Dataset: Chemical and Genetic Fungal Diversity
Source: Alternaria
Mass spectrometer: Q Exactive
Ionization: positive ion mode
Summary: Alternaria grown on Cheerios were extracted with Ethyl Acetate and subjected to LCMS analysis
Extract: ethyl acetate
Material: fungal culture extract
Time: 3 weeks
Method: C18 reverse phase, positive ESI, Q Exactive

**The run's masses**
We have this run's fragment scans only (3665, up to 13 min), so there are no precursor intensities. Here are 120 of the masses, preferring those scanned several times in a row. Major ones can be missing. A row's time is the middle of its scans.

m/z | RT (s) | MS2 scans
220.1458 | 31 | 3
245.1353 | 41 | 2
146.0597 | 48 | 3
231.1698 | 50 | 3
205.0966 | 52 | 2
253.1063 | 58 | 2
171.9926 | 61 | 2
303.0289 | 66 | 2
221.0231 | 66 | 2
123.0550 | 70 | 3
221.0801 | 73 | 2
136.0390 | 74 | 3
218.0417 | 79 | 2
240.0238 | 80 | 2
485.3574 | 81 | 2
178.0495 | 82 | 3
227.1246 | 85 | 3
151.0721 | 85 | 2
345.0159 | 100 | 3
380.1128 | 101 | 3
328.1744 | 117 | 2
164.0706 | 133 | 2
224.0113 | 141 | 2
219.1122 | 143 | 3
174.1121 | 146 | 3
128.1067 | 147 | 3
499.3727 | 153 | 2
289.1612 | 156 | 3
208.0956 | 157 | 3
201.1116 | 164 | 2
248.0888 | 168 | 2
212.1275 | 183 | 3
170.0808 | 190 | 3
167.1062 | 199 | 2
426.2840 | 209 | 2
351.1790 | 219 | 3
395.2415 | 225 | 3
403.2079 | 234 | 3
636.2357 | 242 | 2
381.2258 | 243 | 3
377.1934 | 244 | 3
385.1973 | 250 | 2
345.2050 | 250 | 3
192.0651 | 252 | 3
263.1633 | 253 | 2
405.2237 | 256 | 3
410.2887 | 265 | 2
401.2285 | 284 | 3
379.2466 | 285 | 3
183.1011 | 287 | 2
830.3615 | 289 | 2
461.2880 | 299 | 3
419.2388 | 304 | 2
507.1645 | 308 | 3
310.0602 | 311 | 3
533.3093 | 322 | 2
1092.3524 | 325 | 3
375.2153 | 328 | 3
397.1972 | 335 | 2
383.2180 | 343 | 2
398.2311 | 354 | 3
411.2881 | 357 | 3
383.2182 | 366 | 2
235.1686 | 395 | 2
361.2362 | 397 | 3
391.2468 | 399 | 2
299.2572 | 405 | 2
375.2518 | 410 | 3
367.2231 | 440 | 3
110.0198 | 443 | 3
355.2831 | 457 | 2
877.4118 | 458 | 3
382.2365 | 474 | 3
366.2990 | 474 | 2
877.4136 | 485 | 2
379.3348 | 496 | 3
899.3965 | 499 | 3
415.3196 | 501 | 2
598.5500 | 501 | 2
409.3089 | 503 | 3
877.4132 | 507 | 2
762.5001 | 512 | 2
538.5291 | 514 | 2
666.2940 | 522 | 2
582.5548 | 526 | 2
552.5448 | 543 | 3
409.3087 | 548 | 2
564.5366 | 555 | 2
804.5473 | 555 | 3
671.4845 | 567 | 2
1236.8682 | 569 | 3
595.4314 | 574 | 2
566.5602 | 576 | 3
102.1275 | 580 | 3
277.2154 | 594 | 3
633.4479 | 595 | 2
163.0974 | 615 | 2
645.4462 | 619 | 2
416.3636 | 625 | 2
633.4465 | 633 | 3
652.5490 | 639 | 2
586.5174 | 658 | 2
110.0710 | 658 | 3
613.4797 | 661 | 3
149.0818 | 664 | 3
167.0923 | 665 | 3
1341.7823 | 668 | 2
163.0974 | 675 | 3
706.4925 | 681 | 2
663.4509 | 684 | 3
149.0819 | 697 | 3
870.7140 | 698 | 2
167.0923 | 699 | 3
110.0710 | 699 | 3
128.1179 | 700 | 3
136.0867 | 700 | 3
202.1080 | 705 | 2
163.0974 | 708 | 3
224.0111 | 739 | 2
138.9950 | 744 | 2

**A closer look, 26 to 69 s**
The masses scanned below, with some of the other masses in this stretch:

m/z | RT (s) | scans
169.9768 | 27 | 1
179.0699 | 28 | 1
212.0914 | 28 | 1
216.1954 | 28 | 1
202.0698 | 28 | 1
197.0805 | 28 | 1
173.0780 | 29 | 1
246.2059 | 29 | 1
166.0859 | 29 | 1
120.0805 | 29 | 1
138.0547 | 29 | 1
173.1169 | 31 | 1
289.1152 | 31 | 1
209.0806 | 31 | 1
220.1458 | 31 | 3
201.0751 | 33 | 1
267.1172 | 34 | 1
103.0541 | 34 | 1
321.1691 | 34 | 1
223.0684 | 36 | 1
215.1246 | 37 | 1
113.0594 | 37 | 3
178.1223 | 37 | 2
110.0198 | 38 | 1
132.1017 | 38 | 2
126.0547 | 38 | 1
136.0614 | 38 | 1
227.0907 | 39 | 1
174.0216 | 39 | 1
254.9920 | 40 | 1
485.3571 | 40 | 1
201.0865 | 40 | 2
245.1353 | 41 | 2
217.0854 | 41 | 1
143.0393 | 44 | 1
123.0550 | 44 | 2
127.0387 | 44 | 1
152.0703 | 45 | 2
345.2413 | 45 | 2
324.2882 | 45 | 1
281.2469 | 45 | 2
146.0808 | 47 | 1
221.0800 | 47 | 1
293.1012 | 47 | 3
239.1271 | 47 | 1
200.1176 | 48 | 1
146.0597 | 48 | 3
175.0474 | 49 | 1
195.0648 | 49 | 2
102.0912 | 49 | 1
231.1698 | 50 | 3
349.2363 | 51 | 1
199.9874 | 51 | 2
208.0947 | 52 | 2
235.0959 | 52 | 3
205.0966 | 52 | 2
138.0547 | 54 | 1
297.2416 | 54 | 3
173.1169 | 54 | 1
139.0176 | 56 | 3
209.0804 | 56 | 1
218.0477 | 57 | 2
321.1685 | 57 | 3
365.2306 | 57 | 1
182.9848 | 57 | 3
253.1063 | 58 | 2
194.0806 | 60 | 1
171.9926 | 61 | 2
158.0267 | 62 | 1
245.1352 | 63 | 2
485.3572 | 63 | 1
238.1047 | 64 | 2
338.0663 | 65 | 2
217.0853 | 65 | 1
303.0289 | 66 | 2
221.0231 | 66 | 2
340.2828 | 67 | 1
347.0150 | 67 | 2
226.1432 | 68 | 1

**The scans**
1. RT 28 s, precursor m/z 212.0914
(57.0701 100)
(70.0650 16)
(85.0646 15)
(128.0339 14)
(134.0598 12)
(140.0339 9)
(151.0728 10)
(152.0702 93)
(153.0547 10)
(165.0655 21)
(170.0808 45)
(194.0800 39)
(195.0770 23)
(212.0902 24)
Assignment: The ion is C10H14NO4+.
Peak formulas, by exact mass:
- m/z 57.0701 C4H9+ (C6H5NO4 lost)
- m/z 70.0650 C4H8N+ (C6H6O4 lost)
- m/z 85.0646 C5H9O+ (C5H5NO3 lost)
- m/z 128.0339 C5H6NO3+ (C5H8O lost)
- m/z 134.0598 C8H8NO+ (C2H6O3 lost)
- m/z 140.0339 C6H6NO3+ (C4H8O lost)
- m/z 152.0702 C8H10NO2+ (C2H4O2 lost)
- m/z 153.0547 C8H9O3+ (C2H5NO lost)
- m/z 170.0808 C8H12NO3+ (C2H2O lost)
- m/z 194.0800 C10H12NO3+ (H2O lost)
- m/z 212.0902 C10H14NO4+ (precursor)

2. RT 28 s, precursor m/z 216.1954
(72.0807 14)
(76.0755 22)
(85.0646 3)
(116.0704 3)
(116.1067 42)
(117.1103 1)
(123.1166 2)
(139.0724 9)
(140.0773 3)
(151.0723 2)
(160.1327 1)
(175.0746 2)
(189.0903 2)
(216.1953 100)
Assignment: C12H26NO2+; most likely C12H25NO2 as [M+H]+. No structure assigned.
Peak formulas, by exact mass:
- m/z 72.0807 C4H10N+ (C8H16O2 lost)
- m/z 76.0755 C3H10NO+ (C9H16O lost)
- m/z 85.0646 C5H9O+ (C7H17NO lost)
- m/z 116.0704 C5H10NO2+ (C7H16 lost)
- m/z 116.1067 C6H14NO+ (C6H12O lost)
- m/z 123.1166 C9H15+
- m/z 216.1953 C12H26NO2+ (precursor)

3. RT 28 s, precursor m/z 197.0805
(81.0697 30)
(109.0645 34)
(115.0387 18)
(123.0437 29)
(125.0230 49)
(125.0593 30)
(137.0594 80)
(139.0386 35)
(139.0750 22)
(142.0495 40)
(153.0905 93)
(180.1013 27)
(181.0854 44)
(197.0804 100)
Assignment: The ion is C10H13O4+.
Peak formulas, by exact mass:
- m/z 81.0697 C6H9+ (C4H4O4 lost)
- m/z 109.0645 C7H9O+ (C3H4O3 lost)
- m/z 115.0387 C5H7O3+ (C5H6O lost)
- m/z 123.0437 C7H7O2+ (C3H6O2 lost)
- m/z 125.0230 C6H5O3+ (C4H8O lost)
- m/z 125.0593 C7H9O2+ (C3H4O2 lost)
- m/z 137.0594 C8H9O2+ (C2H4O2 lost)
- m/z 139.0386 C7H7O3+ (C3H6O lost)
- m/z 139.0750 C8H11O2+ (C2H2O2 lost)
- m/z 153.0905 C9H13O2+ (CO2 lost)
- m/z 197.0804 C10H13O4+ (precursor)

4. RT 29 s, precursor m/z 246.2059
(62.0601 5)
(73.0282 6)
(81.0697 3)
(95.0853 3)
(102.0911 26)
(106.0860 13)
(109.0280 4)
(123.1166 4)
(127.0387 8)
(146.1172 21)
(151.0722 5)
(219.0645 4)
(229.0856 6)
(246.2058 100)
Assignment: The ion is C13H28NO3+.
Peak formulas, by exact mass:
- m/z 62.0601 C2H8NO+ (C11H20O2 lost)
- m/z 73.0282 C3H5O2+ (C10H23NO lost)
- m/z 81.0697 C6H9+
- m/z 95.0853 C7H11+
- m/z 102.0911 C5H12NO+ (C8H16O2 lost)
- m/z 106.0860 C4H12NO2+ (C9H16O lost)
- m/z 123.1166 C9H15+
- m/z 146.1172 C7H16NO2+ (C6H12O lost)
- m/z 246.2058 C13H28NO3+ (precursor)

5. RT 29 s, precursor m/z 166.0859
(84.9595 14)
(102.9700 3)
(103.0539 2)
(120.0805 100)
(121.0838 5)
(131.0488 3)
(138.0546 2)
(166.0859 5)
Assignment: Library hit: Phenylalanine; C9H11NO2; [M+H]+; NC(Cc1ccccc1)C(=O)O. No standard was run, so an isomer is possible.
Peak formulas, by exact mass:
- m/z 103.0539 C8H7+ (CH5NO2 lost)
- m/z 120.0805 C8H10N+ (CH2O2 lost)
- m/z 131.0488 C9H7O+ (H2O + NH3 lost)
- m/z 166.0859 C9H12NO2+ (precursor)

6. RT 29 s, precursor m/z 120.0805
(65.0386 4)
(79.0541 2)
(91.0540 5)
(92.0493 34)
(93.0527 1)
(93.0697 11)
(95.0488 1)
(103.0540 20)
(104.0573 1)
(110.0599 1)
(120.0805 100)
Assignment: The ion is C8H10N+.
Peak formulas, by exact mass:
- m/z 65.0386 C5H5+ (C3H5N lost)
- m/z 79.0541 C6H7+ (C2H3N lost)
- m/z 91.0540 C7H7+ (CH3N lost)
- m/z 92.0493 C6H6N+ (C2H4 lost)
- m/z 93.0697 C7H9+ (HCN lost)
- m/z 103.0540 C8H7+ (NH3 lost)
- m/z 120.0805 C8H10N+ (precursor)

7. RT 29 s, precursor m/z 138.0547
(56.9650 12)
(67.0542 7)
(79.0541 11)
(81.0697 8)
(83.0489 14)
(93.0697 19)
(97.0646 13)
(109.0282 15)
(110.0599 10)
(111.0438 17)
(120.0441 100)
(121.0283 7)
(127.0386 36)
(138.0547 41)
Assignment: The ion is C7H8NO2+.
Peak formulas, by exact mass:
- m/z 67.0542 C5H7+ (C2HNO2 lost)
- m/z 79.0541 C6H7+ (CHNO2 lost)
- m/z 83.0489 C5H7O+ (C2HNO lost)
- m/z 109.0282 C6H5O2+ (CH3N lost)
- m/z 110.0599 C6H8NO+ (CO lost)
- m/z 111.0438 C6H7O2+ (HCN lost)
- m/z 120.0441 C7H6NO+ (H2O lost)
- m/z 121.0283 C7H5O2+ (NH3 lost)
- m/z 138.0547 C7H8NO2+ (precursor)

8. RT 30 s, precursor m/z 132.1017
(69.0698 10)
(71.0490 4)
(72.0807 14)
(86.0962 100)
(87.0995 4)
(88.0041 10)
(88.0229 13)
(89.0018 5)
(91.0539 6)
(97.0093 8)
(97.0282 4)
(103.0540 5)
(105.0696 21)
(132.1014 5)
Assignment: C6H14NO2+; most likely C6H13NO2 as [M+H]+. No structure assigned. Class: Carboxylic acids and derivatives.
Chance of each structure for C6H13NO2 [M+H]+:
- Leucine, CC(C)CC(N)C(=O)O, p=48%
- Isoleucine, CCC(C)C(N)C(=O)O, p=8%
- Norleucine, CCCCC(N)C(=O)O, p=3%
- other, p=41%
Peak formulas, by exact mass:
- m/z 69.0698 C5H9+ (CH5NO2 lost)
- m/z 71.0490 C4H7O+ (C2H7NO lost)
- m/z 72.0807 C4H10N+ (C2H4O2 lost)
- m/z 86.0962 C5H12N+ (CH2O2 lost)
- m/z 132.1014 C6H14NO2+ (precursor)

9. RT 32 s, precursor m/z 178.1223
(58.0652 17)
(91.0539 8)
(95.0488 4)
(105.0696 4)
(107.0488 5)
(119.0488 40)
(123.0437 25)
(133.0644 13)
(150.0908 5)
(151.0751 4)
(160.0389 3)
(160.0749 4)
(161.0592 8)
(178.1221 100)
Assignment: The ion is C11H16NO+.
Chance of each structure for C11H16NO [M]+:
- (2-formylphenyl)methyl-trimethylazanium, C[N+](C)(C)Cc1ccccc1C=O, p=25%
- trimethyl(phenacyl)azanium, C[N+](C)(C)CC(=O)c1ccccc1, p=4%
- (3-formylphenyl)methyl-trimethylazanium, C[N+](C)(C)Cc1cccc(C=O)c1, p=3%
- other, p=68%
Peak formulas, by exact mass:
- m/z 58.0652 C3H8N+ (C8H8O lost)
- m/z 91.0539 C7H7+ (C4H9NO lost)
- m/z 95.0488 C6H7O+ (C5H9N lost)
- m/z 105.0696 C8H9+ (C3H7NO lost)
- m/z 107.0488 C7H7O+ (C4H9N lost)
- m/z 119.0488 C8H7O+ (C3H9N lost)
- m/z 133.0644 C9H9O+ (C2H7N lost)
- m/z 150.0908 C9H12NO+ (C2H4 lost)
- m/z 178.1221 C11H16NO+ (precursor)

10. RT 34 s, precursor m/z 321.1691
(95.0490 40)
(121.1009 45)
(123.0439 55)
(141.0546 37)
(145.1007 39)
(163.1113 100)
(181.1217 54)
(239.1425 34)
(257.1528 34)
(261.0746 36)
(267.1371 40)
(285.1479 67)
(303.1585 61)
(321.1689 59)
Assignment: C18H25O5+; most likely C18H24O5 as [M+H]+. No structure assigned.
Chance of each structure for C18H24O5 [M+H]+:
- CC12CCC3C(CCC4(O)C(O)C(=O)C=CC34O)C1CCC2=O, p=4%
- Tricycloalternarene L, CC(CCC(=O)O)C1=CCC2(C)OC3=C(CC12)C(=O)CCC3O, p=3%
- Tricycloalternarene a, CC(CCC(=O)O)C1=CCC2(C)OC3=C(CC12)C(=O)C(O)CC3, p=3%
- other, p=90%
Peak formulas, by exact mass:
- m/z 95.0490 C6H7O+
- m/z 123.0439 C7H7O2+ (C11H18O3 lost)
- m/z 141.0546 C7H9O3+ (C11H16O2 lost)
- m/z 145.1007 C11H13+ (C7H12O5 lost)
- m/z 163.1113 C11H15O+ (C7H10O4 lost)
- m/z 181.1217 C11H17O2+ (C7H8O3 lost)
- m/z 239.1425 C17H19O+
- m/z 257.1528 C17H21O2+ (CH2O2 + H2O lost)
- m/z 267.1371 C18H19O2+ (3 H2O lost)
- m/z 285.1479 C18H21O3+ (2 H2O lost)
- m/z 303.1585 C18H23O4+ (H2O lost)
- m/z 321.1689 C18H25O5+ (precursor)

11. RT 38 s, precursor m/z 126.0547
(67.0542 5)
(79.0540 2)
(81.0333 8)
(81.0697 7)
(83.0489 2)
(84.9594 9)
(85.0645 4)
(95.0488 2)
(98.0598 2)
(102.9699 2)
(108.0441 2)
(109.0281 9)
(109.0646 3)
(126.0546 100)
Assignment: The ion is C6H8NO2+.
Peak formulas, by exact mass:
- m/z 67.0542 C5H7+ (CHNO2 lost)
- m/z 81.0333 C5H5O+ (CH3NO lost)
- m/z 83.0489 C5H7O+ (HNCO lost)
- m/z 98.0598 C5H8NO+ (CO lost)
- m/z 108.0441 C6H6NO+ (H2O lost)
- m/z 109.0281 C6H5O2+ (NH3 lost)
- m/z 126.0546 C6H8NO2+ (precursor)

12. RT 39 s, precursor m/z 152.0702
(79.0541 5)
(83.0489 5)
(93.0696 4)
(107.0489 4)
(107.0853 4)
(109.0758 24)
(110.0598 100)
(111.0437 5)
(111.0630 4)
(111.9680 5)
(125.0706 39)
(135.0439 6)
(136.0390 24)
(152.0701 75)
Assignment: The ion is C8H10NO2+.
Chance of each structure for C8H9NO2 [M+H]+:
- Acetaminophen, CC(=O)Nc1ccc(O)cc1, p=18%
- 1-(4-amino-2-hydroxyphenyl)ethanone, CC(=O)c1ccc(N)cc1O, p=5%
- 3-Acetamidophenol, CC(=O)Nc1cccc(O)c1, p=4%
- other, p=73%
Peak formulas, by exact mass:
- m/z 79.0541 C6H7+ (C2H3NO2 lost)
- m/z 83.0489 C5H7O+ (C3H3NO lost)
- m/z 110.0598 C6H8NO+ (C2H2O lost)
- m/z 111.0437 C6H7O2+ (C2H3N lost)
- m/z 135.0439 C8H7O2+ (NH3 lost)
- m/z 136.0390 C7H6NO2+ (CH4 lost)
- m/z 152.0701 C8H10NO2+ (precursor)

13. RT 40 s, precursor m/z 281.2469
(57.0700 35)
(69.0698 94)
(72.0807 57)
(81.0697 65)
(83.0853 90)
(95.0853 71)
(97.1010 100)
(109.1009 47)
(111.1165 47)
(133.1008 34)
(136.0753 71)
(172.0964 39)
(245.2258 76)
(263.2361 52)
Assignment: The ion is C18H33O2+. Class: Fatty Acyls.
Peak formulas, by exact mass:
- m/z 57.0700 C4H9+
- m/z 69.0698 C5H9+
- m/z 81.0697 C6H9+
- m/z 83.0853 C6H11+ (C12H22O2 lost)
- m/z 95.0853 C7H11+ (C11H22O2 lost)
- m/z 97.1010 C7H13+ (C11H20O2 lost)
- m/z 109.1009 C8H13+ (C10H20O2 lost)
- m/z 111.1165 C8H15+ (C10H18O2 lost)
- m/z 133.1008 C10H13+
- m/z 245.2258 C18H29+ (2 H2O lost)
- m/z 263.2361 C18H31O+ (H2O lost)

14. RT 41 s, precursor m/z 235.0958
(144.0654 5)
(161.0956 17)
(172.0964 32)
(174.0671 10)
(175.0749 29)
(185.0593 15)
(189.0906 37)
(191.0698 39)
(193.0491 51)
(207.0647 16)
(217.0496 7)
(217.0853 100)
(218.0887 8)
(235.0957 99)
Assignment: C13H15O4+; most likely C13H14O4 as [M+H]+. No structure assigned.
Peak formulas, by exact mass:
- m/z 161.0956 C11H13O+ (C2H2O3 lost)
- m/z 175.0749 C11H11O2+ (C2H4O2 lost)
- m/z 185.0593 C12H9O2+
- m/z 189.0906 C12H13O2+ (CH2O2 lost)
- m/z 191.0698 C11H11O3+ (C2H4O lost)
- m/z 193.0491 C10H9O4+ (C3H6 lost)
- m/z 207.0647 C11H11O4+ (C2H4 lost)
- m/z 217.0853 C13H13O3+ (H2O lost)
- m/z 235.0957 C13H15O4+ (precursor)

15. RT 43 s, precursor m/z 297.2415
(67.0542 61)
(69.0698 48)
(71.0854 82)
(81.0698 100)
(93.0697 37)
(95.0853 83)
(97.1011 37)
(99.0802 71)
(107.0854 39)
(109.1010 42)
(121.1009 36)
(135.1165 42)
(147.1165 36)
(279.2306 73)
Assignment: The ion is C18H33O3+.
Peak formulas, by exact mass:
- m/z 67.0542 C5H7+
- m/z 69.0698 C5H9+
- m/z 71.0854 C5H11+
- m/z 81.0698 C6H9+
- m/z 93.0697 C7H9+
- m/z 95.0853 C7H11+
- m/z 97.1011 C7H13+
- m/z 99.0802 C6H11O+ (C12H22O2 lost)
- m/z 107.0854 C8H11+ (C10H22O3 lost)
- m/z 109.1010 C8H13+ (C10H20O3 lost)
- m/z 135.1165 C10H15+ (C8H18O3 lost)
- m/z 147.1165 C11H15+
- m/z 279.2306 C18H31O2+ (H2O lost)

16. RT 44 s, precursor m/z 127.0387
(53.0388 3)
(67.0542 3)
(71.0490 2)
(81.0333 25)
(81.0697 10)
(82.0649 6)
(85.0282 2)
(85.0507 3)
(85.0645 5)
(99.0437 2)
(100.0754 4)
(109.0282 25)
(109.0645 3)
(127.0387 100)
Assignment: The ion is C6H7O3+.
Peak formulas, by exact mass:
- m/z 53.0388 C4H5+ (C2H2O3 lost)
- m/z 71.0490 C4H7O+ (C2O2 lost)
- m/z 81.0333 C5H5O+ (CH2O2 lost)
- m/z 85.0282 C4H5O2+ (C2H2O lost)
- m/z 99.0437 C5H7O2+ (CO lost)
- m/z 109.0282 C6H5O2+ (H2O lost)
- m/z 127.0387 C6H7O3+ (precursor)

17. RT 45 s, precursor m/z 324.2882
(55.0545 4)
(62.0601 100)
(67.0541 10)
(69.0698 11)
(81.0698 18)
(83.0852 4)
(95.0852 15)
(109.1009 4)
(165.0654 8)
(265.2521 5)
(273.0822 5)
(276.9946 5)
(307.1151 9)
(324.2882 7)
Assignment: [M+H]+ of NAE 18:2, C20H37NO2.
Peak formulas, by exact mass:
- m/z 62.0601 C2H8NO+
- m/z 67.0541 C5H7+
- m/z 69.0698 C5H9+
- m/z 81.0698 C6H9+
- m/z 95.0852 C7H11+
- m/z 109.1009 C8H13+
- m/z 265.2521 C18H33O+ (C2H5NO lost)
- m/z 324.2882 C20H38NO2+ (precursor)

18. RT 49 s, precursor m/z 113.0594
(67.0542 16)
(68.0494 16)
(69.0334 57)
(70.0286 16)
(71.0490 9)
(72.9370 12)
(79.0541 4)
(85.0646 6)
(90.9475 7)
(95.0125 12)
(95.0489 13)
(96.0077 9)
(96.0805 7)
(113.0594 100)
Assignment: The ion is C6H9O2+.
Chance of each structure for C6H10O3 [M+H-H2O]+:
- (Hydroxyethyl)methacrylate, C=C(C)C(=O)OCCO, p=14%
- other, p=86%
Peak formulas, by exact mass:
- m/z 67.0542 C5H7+ (CH2O2 lost)
- m/z 69.0334 C4H5O+ (C2H4O lost)
- m/z 71.0490 C4H7O+ (C2H2O lost)
- m/z 85.0646 C5H9O+ (CO lost)
- m/z 95.0489 C6H7O+ (H2O lost)
- m/z 113.0594 C6H9O2+ (precursor)

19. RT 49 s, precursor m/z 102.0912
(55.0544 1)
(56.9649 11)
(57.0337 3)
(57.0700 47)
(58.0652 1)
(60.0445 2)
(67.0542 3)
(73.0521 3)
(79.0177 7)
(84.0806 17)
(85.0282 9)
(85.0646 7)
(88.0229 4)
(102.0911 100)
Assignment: The ion is C5H12NO+.
Peak formulas, by exact mass:
- m/z 57.0337 C3H5O+ (C2H7N lost)
- m/z 57.0700 C4H9+ (CH3NO lost)
- m/z 60.0445 C2H6NO+ (C3H6 lost)
- m/z 67.0542 C5H7+ (H2O + NH3 lost)
- m/z 84.0806 C5H10N+ (H2O lost)
- m/z 85.0646 C5H9O+ (NH3 lost)
- m/z 102.0911 C5H12NO+ (precursor)

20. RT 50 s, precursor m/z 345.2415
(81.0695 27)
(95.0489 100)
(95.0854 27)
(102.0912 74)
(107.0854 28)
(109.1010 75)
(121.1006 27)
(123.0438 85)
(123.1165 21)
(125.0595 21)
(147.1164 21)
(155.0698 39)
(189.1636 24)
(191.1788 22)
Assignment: The ion is C22H33O3+. Class: Prenol lipids.
Chance of each structure for C22H32O3 [M+H]+:
- Tricycloalternarene 5b, COC1CCC2=C(CC3C(C(C)=CCC=C(C)C)CCC3(C)O2)C1=O, p=8%
- Tricycloalternarene 5a, COC1CCC(=O)C2=C1OC1(C)CCC(C(C)=CCC=C(C)C)C1C2, p=6%
- other, p=86%
Peak formulas, by exact mass:
- m/z 81.0695 C6H9+
- m/z 95.0489 C6H7O+
- m/z 95.0854 C7H11+
- m/z 107.0854 C8H11+
- m/z 109.1010 C8H13+
- m/z 123.0438 C7H7O2+
- m/z 123.1165 C9H15+
- m/z 125.0595 C7H9O2+
- m/z 147.1164 C11H15+ (C11H18O3 lost)
- m/z 155.0698 C8H11O3+ (C14H22 lost)
- m/z 189.1636 C14H21+ (C8H12O3 lost)
- m/z 191.1788 C14H23+ (C8H10O3 lost)

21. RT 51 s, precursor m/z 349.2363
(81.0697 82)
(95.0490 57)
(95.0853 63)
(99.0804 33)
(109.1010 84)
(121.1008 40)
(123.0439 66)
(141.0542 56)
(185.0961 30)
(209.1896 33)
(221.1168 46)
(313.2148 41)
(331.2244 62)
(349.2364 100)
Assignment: The ion is C21H33O4+.
Peak formulas, by exact mass:
- m/z 81.0697 C6H9+
- m/z 95.0490 C6H7O+
- m/z 95.0853 C7H11+
- m/z 99.0804 C6H11O+
- m/z 109.1010 C8H13+
- m/z 123.0439 C7H7O2+
- m/z 141.0542 C7H9O3+
- m/z 185.0961 C13H13O+
- m/z 209.1896 C14H25O+ (C7H8O3 lost)
- m/z 221.1168 C13H17O3+ (C8H16O lost)
- m/z 313.2148 C21H29O2+ (2 H2O lost)
- m/z 349.2364 C21H33O4+ (precursor)

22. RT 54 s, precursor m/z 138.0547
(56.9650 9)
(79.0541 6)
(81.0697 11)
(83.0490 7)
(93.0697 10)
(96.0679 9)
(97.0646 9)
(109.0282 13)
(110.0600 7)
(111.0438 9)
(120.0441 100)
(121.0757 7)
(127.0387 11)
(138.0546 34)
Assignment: The ion is C7H8NO2+.
Peak formulas, by exact mass:
- m/z 79.0541 C6H7+ (CHNO2 lost)
- m/z 83.0490 C5H7O+ (C2HNO lost)
- m/z 109.0282 C6H5O2+ (CH3N lost)
- m/z 110.0600 C6H8NO+ (CO lost)
- m/z 111.0438 C6H7O2+ (HCN lost)
- m/z 120.0441 C7H6NO+ (H2O lost)
- m/z 138.0546 C7H8NO2+ (precursor)

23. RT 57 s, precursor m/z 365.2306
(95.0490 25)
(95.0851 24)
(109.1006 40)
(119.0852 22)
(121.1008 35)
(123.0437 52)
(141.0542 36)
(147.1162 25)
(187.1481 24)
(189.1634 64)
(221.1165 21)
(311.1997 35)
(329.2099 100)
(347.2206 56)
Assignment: The ion is C21H33O5+.
Peak formulas, by exact mass:
- m/z 95.0490 C6H7O+
- m/z 95.0851 C7H11+
- m/z 109.1006 C8H13+
- m/z 119.0852 C9H11+
- m/z 123.0437 C7H7O2+
- m/z 141.0542 C7H9O3+
- m/z 147.1162 C11H15+
- m/z 187.1481 C14H19+ (C7H14O5 lost)
- m/z 189.1634 C14H21+ (C7H12O5 lost)
- m/z 221.1165 C13H17O3+ (C8H16O2 lost)
- m/z 311.1997 C21H27O2+ (3 H2O lost)
- m/z 329.2099 C21H29O3+ (2 H2O lost)
- m/z 347.2206 C21H31O4+ (H2O lost)

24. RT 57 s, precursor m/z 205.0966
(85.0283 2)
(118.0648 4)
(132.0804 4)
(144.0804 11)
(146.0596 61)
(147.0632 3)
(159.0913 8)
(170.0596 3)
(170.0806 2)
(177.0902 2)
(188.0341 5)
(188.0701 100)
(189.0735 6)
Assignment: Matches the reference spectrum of Tryptophan. Formula C11H12N2O2, ion [M+H]+, structure NC(Cc1c[nH]c2ccccc12)C(=O)O. The isomer O=C(O)CNCc1c[nH]c2ccccc12 fits about as well. Class: Organoheterocyclic compounds > Indoles and derivatives.
Peak formulas, by exact mass:
- m/z 118.0648 C8H8N+ (C3H5NO2 lost)
- m/z 132.0804 C9H10N+ (C2H3NO2 lost)
- m/z 144.0804 C10H10N+ (CH3NO2 lost)
- m/z 146.0596 C9H8NO+ (C2H5NO lost)
- m/z 159.0913 C10H11N2+ (CH2O2 lost)
- m/z 170.0596 C11H8NO+ (H2O + NH3 lost)
- m/z 188.0701 C11H10NO2+ (NH3 lost)

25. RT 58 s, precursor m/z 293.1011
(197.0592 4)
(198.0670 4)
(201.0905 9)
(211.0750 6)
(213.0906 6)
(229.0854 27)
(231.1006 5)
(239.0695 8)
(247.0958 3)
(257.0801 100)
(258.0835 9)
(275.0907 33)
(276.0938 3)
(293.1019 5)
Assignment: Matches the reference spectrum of Altenuene. Formula C15H16O6, ion [M+H]+, structure COc1cc(O)c2c(c1)C1=CC(O)C(O)CC1(C)OC2=O. (Organoheterocyclic compounds / Benzopyrans).
Peak formulas, by exact mass:
- m/z 197.0592 C13H9O2+
- m/z 201.0905 C13H13O2+ (C2H4O4 lost)
- m/z 211.0750 C14H11O2+
- m/z 213.0906 C14H13O2+ (CH4O4 lost)
- m/z 229.0854 C14H13O3+ (CH2O2 + H2O lost)
- m/z 231.1006 C14H15O3+ (CH2O3 lost)
- m/z 239.0695 C15H11O3+ (3 H2O lost)
- m/z 257.0801 C15H13O4+ (2 H2O lost)
- m/z 275.0907 C15H15O5+ (H2O lost)
- m/z 293.1019 C15H17O6+ (precursor)

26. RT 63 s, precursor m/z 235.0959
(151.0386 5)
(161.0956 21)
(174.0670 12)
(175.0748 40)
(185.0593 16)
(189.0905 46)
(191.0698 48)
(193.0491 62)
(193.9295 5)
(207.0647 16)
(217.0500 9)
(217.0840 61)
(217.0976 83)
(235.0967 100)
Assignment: C13H15O4+; most likely C13H14O4 as [M+H]+. No structure assigned.
Peak formulas, by exact mass:
- m/z 151.0386 C8H7O3+ (C5H8O lost)
- m/z 161.0956 C11H13O+ (C2H2O3 lost)
- m/z 174.0670 C11H10O2+•
- m/z 175.0748 C11H11O2+ (C2H4O2 lost)
- m/z 185.0593 C12H9O2+
- m/z 189.0905 C12H13O2+ (CH2O2 lost)
- m/z 191.0698 C11H11O3+ (C2H4O lost)
- m/z 193.0491 C10H9O4+ (C3H6 lost)
- m/z 207.0647 C11H11O4+ (C2H4 lost)
- m/z 235.0967 C13H15O4+ (precursor)

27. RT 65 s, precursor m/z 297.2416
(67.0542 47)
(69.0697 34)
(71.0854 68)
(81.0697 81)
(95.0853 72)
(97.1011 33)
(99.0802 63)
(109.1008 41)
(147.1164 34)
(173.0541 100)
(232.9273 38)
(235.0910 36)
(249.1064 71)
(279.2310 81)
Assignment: The ion is C18H33O3+.
Peak formulas, by exact mass:
- m/z 67.0542 C5H7+
- m/z 69.0697 C5H9+
- m/z 71.0854 C5H11+
- m/z 81.0697 C6H9+
- m/z 95.0853 C7H11+
- m/z 97.1011 C7H13+
- m/z 99.0802 C6H11O+ (C12H22O2 lost)
- m/z 109.1008 C8H13+ (C10H20O3 lost)
- m/z 147.1164 C11H15+
- m/z 279.2310 C18H31O2+ (H2O lost)

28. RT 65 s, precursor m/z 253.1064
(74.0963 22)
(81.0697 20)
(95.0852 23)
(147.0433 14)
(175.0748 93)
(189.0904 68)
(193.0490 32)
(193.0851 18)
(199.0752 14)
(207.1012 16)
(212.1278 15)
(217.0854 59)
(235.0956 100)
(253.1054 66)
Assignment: C13H17O5+; most likely C13H16O5 as [M+H]+. No structure assigned.
Peak formulas, by exact mass:
- m/z 81.0697 C6H9+ (C7H8O5 lost)
- m/z 95.0852 C7H11+ (C6H6O5 lost)
- m/z 147.0433 C9H7O2+ (C4H10O3 lost)
- m/z 175.0748 C11H11O2+ (C2H6O3 lost)
- m/z 189.0904 C12H13O2+ (CH2O2 + H2O lost)
- m/z 193.0490 C10H9O4+ (C3H8O lost)
- m/z 193.0851 C11H13O3+ (C2H4O2 lost)
- m/z 199.0752 C13H11O2+ (3 H2O lost)
- m/z 207.1012 C12H15O3+ (CH2O2 lost)
- m/z 217.0854 C13H13O3+ (2 H2O lost)
- m/z 235.0956 C13H15O4+ (H2O lost)
- m/z 253.1054 C13H17O5+ (precursor)

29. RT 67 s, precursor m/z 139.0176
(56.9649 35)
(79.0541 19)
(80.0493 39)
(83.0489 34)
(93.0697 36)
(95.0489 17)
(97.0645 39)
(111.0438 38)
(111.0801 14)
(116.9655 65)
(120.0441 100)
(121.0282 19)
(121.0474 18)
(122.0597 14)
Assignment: Formula: undetermined. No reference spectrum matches.

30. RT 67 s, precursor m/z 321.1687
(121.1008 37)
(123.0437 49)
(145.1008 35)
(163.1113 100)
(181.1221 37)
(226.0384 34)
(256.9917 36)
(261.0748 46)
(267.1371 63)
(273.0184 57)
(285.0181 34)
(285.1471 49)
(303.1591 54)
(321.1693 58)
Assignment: C18H25O5+; most likely C18H24O5 as [M+H]+. No structure assigned.
Peak formulas, by exact mass:
- m/z 123.0437 C7H7O2+ (C11H18O3 lost)
- m/z 145.1008 C11H13+ (C7H12O5 lost)
- m/z 163.1113 C11H15O+ (C7H10O4 lost)
- m/z 181.1221 C11H17O2+ (C7H8O3 lost)
- m/z 267.1371 C18H19O2+ (3 H2O lost)
- m/z 285.1471 C18H21O3+ (2 H2O lost)
- m/z 303.1591 C18H23O4+ (H2O lost)
- m/z 321.1693 C18H25O5+ (precursor)

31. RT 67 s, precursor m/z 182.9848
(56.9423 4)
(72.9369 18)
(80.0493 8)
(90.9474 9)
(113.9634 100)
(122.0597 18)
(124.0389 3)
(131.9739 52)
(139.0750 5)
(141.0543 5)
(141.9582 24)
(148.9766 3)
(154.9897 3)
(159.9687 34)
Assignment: Reads as inorganic or metal-containing ion.

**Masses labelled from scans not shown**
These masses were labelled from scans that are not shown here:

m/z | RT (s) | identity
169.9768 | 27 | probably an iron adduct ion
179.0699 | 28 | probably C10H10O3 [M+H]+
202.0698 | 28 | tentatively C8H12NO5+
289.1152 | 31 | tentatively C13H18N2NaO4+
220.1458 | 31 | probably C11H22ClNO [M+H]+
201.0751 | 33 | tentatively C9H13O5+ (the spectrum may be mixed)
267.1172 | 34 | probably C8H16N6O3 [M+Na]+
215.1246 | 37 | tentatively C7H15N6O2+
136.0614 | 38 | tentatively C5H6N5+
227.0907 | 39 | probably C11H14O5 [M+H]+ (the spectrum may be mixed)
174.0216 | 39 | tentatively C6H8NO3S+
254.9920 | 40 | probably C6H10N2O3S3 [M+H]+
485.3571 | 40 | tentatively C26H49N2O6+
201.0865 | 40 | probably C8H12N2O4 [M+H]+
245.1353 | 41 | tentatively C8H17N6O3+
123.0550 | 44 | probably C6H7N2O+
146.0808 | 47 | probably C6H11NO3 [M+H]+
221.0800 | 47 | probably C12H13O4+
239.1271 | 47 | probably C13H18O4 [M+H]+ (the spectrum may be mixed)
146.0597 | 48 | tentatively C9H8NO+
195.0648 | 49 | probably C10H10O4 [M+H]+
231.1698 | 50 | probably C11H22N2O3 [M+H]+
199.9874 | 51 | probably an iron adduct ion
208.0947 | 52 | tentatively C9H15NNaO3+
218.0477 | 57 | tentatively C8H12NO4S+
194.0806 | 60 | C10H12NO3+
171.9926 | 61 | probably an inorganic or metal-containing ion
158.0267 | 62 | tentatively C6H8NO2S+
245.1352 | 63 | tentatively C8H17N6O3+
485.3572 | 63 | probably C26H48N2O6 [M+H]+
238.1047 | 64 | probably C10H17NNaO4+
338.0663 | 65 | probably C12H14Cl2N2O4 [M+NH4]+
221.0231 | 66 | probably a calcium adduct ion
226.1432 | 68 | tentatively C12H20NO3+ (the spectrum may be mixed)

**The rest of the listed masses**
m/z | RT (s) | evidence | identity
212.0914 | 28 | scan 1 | C10H14NO4+
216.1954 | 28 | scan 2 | probably C12H25NO2 [M+H]+
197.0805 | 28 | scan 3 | C10H13O4+
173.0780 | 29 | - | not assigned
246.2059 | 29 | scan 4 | C13H28NO3+
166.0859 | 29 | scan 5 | putatively Phenylalanine, C9H11NO2 [M+H]+
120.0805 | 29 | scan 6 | C8H10N+
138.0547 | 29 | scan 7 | C7H8NO2+
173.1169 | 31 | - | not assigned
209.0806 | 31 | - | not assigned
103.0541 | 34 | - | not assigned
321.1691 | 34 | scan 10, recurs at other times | probably C18H24O5 [M+H]+ (perhaps background, or a peak's tail)
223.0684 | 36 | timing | probably [M+Na]+ of the molecule that gives 201.0865 (C8H12N2O4)
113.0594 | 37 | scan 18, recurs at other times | C6H9O2+ (perhaps background, or a peak's tail)
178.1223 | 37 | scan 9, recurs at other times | C11H16NO+ (perhaps background, or a peak's tail)
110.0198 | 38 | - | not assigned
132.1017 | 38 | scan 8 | probably C6H13NO2 [M+H]+
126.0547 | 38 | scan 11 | C6H8NO2+
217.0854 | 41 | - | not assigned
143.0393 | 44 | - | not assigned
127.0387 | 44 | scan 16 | C6H7O3+
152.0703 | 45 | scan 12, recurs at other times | C8H10NO2+ (perhaps background, or a peak's tail)
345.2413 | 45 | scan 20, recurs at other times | C22H33O3+ (perhaps background, or a peak's tail)
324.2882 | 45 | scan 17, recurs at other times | NAE 18:2, C20H37NO2 [M+H]+ (perhaps background, or a peak's tail)
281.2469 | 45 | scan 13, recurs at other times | C18H33O2+ (perhaps background, or a peak's tail)
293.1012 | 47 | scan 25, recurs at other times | putatively Altenuene, C15H16O6 [M+H]+ (perhaps background, or a peak's tail)
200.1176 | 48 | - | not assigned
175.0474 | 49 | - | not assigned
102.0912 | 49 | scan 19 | C5H12NO+
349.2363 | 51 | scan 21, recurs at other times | C21H33O4+ (perhaps background, or a peak's tail)
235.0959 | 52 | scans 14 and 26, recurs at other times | probably C13H14O4 [M+H]+ (perhaps background, or a peak's tail)
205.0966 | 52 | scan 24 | putatively Tryptophan or an isomer, C11H12N2O2 [M+H]+
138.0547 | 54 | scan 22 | C7H8NO2+
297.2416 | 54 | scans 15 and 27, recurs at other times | C18H33O3+ (perhaps background, or a peak's tail)
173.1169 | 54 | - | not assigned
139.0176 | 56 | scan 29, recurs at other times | not assigned (perhaps background, or a peak's tail)
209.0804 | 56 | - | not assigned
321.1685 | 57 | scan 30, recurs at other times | probably C18H24O5 [M+H]+ (perhaps background, or a peak's tail)
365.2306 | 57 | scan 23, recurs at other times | C21H33O5+ (perhaps background, or a peak's tail)
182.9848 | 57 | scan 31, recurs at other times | probably an inorganic or metal-containing ion (perhaps background, or a peak's tail)
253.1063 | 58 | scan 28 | probably C13H16O5 [M+H]+
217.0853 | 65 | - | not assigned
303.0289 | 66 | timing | probably [M+H-H2O]+ of the molecule that gives 338.0663 (C12H14Cl2N2O4)
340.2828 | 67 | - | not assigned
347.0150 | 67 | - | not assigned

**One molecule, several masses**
- At 40 s, 2 masses probably come from one molecule, C8H12N2O4: 201.0865 [M+H]+ and 223.0684 [M+Na]+.
- At 65 s, 2 masses probably come from one molecule, C12H14Cl2N2O4: 338.0663 [M+NH4]+ and 303.0289 [M+H-H2O]+.